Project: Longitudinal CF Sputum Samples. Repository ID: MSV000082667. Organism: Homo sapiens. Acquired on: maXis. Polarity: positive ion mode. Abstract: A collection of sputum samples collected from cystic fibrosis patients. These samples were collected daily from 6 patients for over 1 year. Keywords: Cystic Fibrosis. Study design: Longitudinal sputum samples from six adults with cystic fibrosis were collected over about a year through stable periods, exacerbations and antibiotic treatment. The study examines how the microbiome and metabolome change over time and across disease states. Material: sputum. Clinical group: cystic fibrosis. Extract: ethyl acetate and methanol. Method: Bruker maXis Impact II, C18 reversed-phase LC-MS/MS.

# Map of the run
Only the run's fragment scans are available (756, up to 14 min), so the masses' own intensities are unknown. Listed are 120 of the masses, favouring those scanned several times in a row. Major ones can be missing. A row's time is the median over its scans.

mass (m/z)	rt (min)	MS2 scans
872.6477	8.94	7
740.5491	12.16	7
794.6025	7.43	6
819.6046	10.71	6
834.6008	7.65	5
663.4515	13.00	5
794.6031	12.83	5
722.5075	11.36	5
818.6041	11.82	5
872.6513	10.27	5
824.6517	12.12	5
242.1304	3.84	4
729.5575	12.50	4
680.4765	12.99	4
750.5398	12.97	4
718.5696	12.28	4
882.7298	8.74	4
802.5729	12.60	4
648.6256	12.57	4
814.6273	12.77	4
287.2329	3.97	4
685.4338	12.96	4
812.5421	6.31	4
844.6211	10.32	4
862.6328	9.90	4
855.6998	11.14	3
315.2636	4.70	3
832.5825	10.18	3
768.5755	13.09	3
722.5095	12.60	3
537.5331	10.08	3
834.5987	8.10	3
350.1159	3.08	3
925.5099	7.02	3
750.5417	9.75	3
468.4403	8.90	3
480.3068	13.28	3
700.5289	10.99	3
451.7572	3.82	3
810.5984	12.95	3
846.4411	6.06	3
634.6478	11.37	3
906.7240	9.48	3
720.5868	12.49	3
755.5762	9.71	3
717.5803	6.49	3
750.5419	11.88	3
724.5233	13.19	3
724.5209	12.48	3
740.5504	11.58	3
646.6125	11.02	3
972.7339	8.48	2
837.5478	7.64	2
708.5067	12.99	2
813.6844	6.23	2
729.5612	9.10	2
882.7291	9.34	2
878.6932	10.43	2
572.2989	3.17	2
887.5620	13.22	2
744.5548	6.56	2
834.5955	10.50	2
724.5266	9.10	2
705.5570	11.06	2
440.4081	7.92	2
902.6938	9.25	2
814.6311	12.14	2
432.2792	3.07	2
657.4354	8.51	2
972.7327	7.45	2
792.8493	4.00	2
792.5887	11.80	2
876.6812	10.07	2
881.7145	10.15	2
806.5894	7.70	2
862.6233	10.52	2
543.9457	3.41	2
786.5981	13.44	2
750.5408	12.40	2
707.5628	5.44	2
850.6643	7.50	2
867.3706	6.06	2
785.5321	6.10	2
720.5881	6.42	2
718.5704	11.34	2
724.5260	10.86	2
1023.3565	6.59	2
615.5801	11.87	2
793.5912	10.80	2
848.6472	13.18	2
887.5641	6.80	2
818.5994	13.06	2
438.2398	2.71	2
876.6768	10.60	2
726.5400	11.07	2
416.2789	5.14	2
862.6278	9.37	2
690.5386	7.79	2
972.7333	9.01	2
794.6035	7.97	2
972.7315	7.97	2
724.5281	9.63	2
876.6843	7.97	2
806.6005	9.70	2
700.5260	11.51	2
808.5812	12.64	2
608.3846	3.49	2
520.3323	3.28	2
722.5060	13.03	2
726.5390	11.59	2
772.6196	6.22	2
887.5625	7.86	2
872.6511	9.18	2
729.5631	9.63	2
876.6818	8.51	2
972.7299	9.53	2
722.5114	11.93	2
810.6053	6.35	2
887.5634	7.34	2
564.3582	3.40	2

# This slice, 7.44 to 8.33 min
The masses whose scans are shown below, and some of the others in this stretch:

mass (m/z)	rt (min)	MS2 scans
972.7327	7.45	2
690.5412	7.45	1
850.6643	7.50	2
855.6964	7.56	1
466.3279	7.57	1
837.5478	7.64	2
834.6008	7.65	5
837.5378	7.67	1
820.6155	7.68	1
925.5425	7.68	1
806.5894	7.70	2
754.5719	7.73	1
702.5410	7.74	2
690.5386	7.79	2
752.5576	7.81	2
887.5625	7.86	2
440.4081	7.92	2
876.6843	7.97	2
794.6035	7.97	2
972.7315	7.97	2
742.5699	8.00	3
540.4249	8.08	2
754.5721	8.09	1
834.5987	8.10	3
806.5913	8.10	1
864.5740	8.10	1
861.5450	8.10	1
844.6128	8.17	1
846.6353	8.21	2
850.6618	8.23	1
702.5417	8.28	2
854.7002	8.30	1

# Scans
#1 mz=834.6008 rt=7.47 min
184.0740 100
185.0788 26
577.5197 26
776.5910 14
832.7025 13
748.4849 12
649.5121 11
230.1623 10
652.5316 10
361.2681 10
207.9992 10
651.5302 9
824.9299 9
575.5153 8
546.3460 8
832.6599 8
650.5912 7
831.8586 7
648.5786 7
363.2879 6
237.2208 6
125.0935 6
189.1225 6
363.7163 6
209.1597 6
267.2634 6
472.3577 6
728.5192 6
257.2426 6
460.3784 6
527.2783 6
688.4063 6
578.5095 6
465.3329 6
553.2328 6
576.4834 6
Fragments are those of a phosphatidylcholine. Mass fits PC 40:6, C48H84NO8P, as [M+H]+.
Fragment ions: m/z 207.9992 C5H7NO6P+; m/z 237.2208 C16H29O+; m/z 363.2879 C23H39O3+; m/z 460.3784 C29H50NO3+; m/z 527.2783 C27H44O8P+; m/z 577.5197 C37H69O4+; m/z 728.5192 C40H75NO8P+; m/z 748.4849 C42H71NO8P+ loss of C6H14; m/z 776.5910 C46H83NO6P+ loss of C2H2O2

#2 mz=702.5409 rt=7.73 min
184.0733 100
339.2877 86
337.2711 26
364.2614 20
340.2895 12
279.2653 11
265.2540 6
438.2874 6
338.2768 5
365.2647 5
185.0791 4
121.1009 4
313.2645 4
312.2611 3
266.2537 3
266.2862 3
Ion formula C39H77NO7P+; adduct and structure open.
Fragment ions: m/z 265.2540 C18H33O+; m/z 279.2653 C19H35O+; m/z 337.2711 C21H37O3+; m/z 339.2877 C21H39O3+

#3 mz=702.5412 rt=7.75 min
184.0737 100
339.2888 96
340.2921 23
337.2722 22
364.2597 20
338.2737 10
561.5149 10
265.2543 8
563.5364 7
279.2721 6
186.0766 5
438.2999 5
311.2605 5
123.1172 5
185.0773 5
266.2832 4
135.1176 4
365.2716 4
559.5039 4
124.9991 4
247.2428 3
Ion formula C39H77NO7P+; adduct and structure open. Likely class: Glycerophospholipids.
Fragment ions: m/z 123.1172 C9H15+; m/z 135.1176 C10H15+; m/z 265.2543 C18H33O+; m/z 266.2832 C18H36N+; m/z 337.2722 C21H37O3+; m/z 339.2888 C21H39O3+; m/z 438.2999 C21H45NO6P+; m/z 563.5364 C37H71O3+

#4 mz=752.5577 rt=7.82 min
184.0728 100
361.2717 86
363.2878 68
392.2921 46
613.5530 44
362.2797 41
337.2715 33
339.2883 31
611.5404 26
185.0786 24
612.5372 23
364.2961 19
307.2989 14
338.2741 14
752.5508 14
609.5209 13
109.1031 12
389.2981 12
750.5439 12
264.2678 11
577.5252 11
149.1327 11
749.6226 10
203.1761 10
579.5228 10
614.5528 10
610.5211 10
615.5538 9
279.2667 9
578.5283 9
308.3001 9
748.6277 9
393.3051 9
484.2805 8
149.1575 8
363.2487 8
Ion formula C43H79NO7P+; adduct and structure open. Likely class: Glycerophospholipids.
Fragment ions: m/z 149.1327 C11H17+; m/z 264.2678 C18H34N+; m/z 279.2667 C19H35O+; m/z 307.2989 C21H39O+; m/z 337.2715 C21H37O3+; m/z 339.2883 C21H39O3+; m/z 361.2717 C23H37O3+; m/z 362.2797 C19H41NO3P+; m/z 363.2487 C22H35O4+; m/z 363.2878 C23H39O3+; m/z 484.2805 C25H43NO6P+; m/z 577.5252 C34H74O4P+; m/z 611.5404 C41H71O3+; m/z 613.5530 C41H73O3+

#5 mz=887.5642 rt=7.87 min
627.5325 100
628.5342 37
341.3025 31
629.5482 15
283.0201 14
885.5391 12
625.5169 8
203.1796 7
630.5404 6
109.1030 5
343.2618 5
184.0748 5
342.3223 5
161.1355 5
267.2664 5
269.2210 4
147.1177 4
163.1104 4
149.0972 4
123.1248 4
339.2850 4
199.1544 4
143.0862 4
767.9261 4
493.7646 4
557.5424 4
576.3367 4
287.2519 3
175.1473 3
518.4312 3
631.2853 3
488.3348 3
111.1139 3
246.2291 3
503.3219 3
C47H84O13P+; most likely C47H83O13P as [M+H]+. No structure assigned.
Fragment ions: m/z 147.1177 C11H15+; m/z 163.1104 C11H15O+; m/z 203.1796 C15H23+; m/z 267.2664 C18H35O+; m/z 283.0201 C8H12O9P+; m/z 341.3025 C21H41O3+; m/z 343.2618 C23H35O2+; m/z 627.5325 C41H71O4+; m/z 629.5482 C41H73O4+

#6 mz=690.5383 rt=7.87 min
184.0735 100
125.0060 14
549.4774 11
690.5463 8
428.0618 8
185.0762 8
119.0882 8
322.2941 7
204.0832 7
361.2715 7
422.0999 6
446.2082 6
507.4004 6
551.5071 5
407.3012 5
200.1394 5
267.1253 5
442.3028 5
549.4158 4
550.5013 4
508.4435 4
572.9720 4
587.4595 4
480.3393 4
ether phosphatidylcholine; PC O-30:1; C38H76NO7P; [M+H]+.
Fragment ions: m/z 361.2715 C23H37O3+; m/z 508.4435 C28H63NO4P+; m/z 587.4595 C37H64O3P+; m/z 690.5463 C38H77NO7P+ precursor

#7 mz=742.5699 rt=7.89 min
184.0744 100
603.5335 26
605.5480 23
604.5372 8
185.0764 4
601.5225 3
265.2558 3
Level 3: PC O-34:3 | C42H80NO7P | [M+H]+.
Fragment ions: m/z 603.5335 C39H71O4+; m/z 605.5480 C39H73O4+

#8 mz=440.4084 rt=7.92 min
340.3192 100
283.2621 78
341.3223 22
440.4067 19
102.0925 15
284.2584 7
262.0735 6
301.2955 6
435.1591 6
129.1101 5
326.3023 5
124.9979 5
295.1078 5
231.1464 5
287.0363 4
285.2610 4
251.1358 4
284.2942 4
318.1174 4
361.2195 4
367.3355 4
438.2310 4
C27H54NO3+; most likely C27H53NO3 as [M+H]+. No structure assigned. Likely class: Fatty Acyls.
Possible structures for C27H53NO3 [M+H]+ (probability): CCCCCCCCCCCCCCCC(=O)OCCN1C(C)(C)CC(O)CC1(C)C (in silico) 0.21; not listed 0.79
Fragment ions: m/z 102.0925 C5H12NO+; m/z 283.2621 C18H35O2+; m/z 284.2584 C17H34NO2+; m/z 326.3023 C20H40NO2+; m/z 340.3192 C21H42NO2+; m/z 440.4067 C27H54NO3+ precursor

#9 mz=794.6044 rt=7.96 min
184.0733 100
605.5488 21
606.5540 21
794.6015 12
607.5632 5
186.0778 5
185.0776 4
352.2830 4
[M+H]+ of PC O-38:5, C46H84NO7P (rule-based lipid annotation).
Fragment ions: m/z 605.5488 C39H73O4+; m/z 607.5632 C39H75O4+; m/z 794.6015 C46H85NO7P+ precursor

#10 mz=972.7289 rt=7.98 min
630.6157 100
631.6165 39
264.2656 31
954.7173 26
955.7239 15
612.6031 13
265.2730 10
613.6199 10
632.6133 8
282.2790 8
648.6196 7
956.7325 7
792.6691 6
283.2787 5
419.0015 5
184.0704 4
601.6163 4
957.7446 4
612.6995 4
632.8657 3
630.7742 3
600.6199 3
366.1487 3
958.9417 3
C54H102NO13+; most likely C54H101NO13 as [M+H]+. No structure assigned.
Fragment ions: m/z 264.2656 C18H34N+; m/z 282.2790 C18H36NO+; m/z 612.6031 C42H78NO+; m/z 630.6157 C42H80NO2+; m/z 792.6691 C48H90NO7+; m/z 954.7173 C54H100NO12+ loss of H2O

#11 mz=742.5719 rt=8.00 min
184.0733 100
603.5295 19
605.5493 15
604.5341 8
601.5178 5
ether phosphatidylcholine; PC O-34:3; C42H80NO7P; [M+H]+.
Fragment ions: m/z 601.5178 C39H69O4+; m/z 605.5493 C39H73O4+

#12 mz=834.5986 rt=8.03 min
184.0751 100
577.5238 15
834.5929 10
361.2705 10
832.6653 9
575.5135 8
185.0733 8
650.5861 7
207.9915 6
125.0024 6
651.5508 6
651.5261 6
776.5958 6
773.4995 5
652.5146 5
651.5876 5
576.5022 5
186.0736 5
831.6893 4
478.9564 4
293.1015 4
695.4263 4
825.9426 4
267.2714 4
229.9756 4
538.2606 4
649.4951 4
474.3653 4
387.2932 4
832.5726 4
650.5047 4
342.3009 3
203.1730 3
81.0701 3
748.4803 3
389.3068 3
Lipid: PC 40:6 (C48H84NO8P, [M+H]+).
Fragment ions: m/z 361.2705 C23H37O3+; m/z 834.5929 C48H85NO8P+ precursor

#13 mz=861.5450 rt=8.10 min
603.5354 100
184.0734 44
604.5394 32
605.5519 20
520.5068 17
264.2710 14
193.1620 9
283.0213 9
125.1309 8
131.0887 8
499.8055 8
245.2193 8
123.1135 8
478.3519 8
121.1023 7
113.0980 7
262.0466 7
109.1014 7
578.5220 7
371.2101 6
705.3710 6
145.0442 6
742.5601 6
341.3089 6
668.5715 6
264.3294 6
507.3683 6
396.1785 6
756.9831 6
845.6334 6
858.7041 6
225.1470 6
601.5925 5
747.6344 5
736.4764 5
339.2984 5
Small ions: 125.1309 C9H17+, 121.1023 C9H13+, 109.1014 C8H13+.

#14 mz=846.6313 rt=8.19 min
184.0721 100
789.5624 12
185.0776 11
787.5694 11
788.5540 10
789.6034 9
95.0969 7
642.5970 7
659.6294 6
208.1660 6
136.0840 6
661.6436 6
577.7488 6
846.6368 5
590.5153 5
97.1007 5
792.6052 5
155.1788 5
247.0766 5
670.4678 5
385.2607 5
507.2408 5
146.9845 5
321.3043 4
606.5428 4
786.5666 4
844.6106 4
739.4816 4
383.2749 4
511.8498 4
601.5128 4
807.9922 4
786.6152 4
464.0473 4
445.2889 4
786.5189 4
Best ion formula, uncertain: C50H89NO7P+. This scan alone may not settle the call.
Fragment ions: m/z 97.1007 C7H13+; m/z 146.9845 C4H4O4P+; m/z 155.1788 C11H23+; m/z 247.0766 C17H11O2+; m/z 590.5153 C37H68NO4+; m/z 606.5428 C38H72NO4+; m/z 786.6152 C48H85NO5P+ loss of C2H4O2; m/z 788.5540 C46H79NO7P+ loss of C4H10; m/z 792.6052 C50H83NO4P+ loss of 3 H2O; m/z 846.6368 C50H89NO7P+ precursor

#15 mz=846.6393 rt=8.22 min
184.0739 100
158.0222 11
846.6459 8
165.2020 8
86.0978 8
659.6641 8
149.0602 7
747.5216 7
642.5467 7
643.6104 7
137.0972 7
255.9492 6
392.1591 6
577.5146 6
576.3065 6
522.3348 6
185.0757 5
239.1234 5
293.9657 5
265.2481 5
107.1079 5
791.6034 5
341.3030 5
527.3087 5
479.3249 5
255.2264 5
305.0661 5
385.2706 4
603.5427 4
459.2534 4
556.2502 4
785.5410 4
Level 3: PC O-42:7 | C50H88NO7P | [M+H]+.
Fragment ions: m/z 137.0972 C9H13O+; m/z 149.0602 C9H9O2+; m/z 341.3030 C21H41O3+; m/z 392.1591 C20H27NO5P+; m/z 479.3249 C28H48O4P+; m/z 522.3348 C29H49NO5P+; m/z 527.3087 C28H48O7P+; m/z 642.5467 C41H72NO4+

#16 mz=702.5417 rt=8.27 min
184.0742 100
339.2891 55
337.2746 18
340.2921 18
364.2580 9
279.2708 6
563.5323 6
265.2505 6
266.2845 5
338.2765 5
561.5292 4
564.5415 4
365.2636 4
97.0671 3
Ion formula C39H77NO7P+; adduct and structure open.
Fragment ions: m/z 265.2505 C18H33O+; m/z 266.2845 C18H36N+; m/z 337.2746 C21H37O3+; m/z 339.2891 C21H39O3+; m/z 364.2580 C18H39NO4P+

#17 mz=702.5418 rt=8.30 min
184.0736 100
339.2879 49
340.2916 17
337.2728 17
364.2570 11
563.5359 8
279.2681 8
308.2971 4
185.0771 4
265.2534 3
Ion formula C39H77NO7P+; adduct and structure open.
Fragment ions: m/z 279.2681 C19H35O+; m/z 337.2728 C21H37O3+; m/z 339.2879 C21H39O3+; m/z 364.2570 C18H39NO4P+; m/z 563.5359 C37H71O3+

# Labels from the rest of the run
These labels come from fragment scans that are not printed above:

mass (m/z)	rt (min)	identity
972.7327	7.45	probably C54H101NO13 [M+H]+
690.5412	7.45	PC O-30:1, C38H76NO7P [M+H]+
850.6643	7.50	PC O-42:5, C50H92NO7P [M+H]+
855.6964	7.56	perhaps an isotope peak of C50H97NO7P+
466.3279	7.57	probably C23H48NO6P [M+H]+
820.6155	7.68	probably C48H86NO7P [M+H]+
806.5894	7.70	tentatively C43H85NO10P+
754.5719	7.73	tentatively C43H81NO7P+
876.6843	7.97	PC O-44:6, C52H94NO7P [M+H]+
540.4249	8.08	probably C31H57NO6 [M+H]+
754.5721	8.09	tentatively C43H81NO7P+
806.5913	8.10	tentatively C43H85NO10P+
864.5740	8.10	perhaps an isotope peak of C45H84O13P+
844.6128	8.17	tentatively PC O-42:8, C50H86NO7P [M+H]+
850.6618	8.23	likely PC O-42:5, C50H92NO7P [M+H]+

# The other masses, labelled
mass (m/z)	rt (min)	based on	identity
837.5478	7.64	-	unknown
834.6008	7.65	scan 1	PC 40:6, C48H84NO8P [M+H]+
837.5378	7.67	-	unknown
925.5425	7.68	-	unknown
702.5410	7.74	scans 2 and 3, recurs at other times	C39H77NO7P+ (perhaps background, or a peak's tail)
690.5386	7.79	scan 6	PC O-30:1, C38H76NO7P [M+H]+
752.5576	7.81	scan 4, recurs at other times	C43H79NO7P+ (perhaps background, or a peak's tail)
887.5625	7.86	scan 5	probably C47H83O13P [M+H]+
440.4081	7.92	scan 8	probably C27H53NO3 [M+H]+
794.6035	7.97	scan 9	PC O-38:5, C46H84NO7P [M+H]+
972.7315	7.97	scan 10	probably C54H101NO13 [M+H]+
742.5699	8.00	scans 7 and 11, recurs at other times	PC O-34:3, C42H80NO7P [M+H]+ (perhaps background, or a peak's tail)
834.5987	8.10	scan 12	PC 40:6, C48H84NO8P [M+H]+
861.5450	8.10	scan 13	unknown
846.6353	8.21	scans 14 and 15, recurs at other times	PC O-42:7, C50H88NO7P [M+H]+ (perhaps background, or a peak's tail)
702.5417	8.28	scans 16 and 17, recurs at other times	C39H77NO7P+ (perhaps background, or a peak's tail)
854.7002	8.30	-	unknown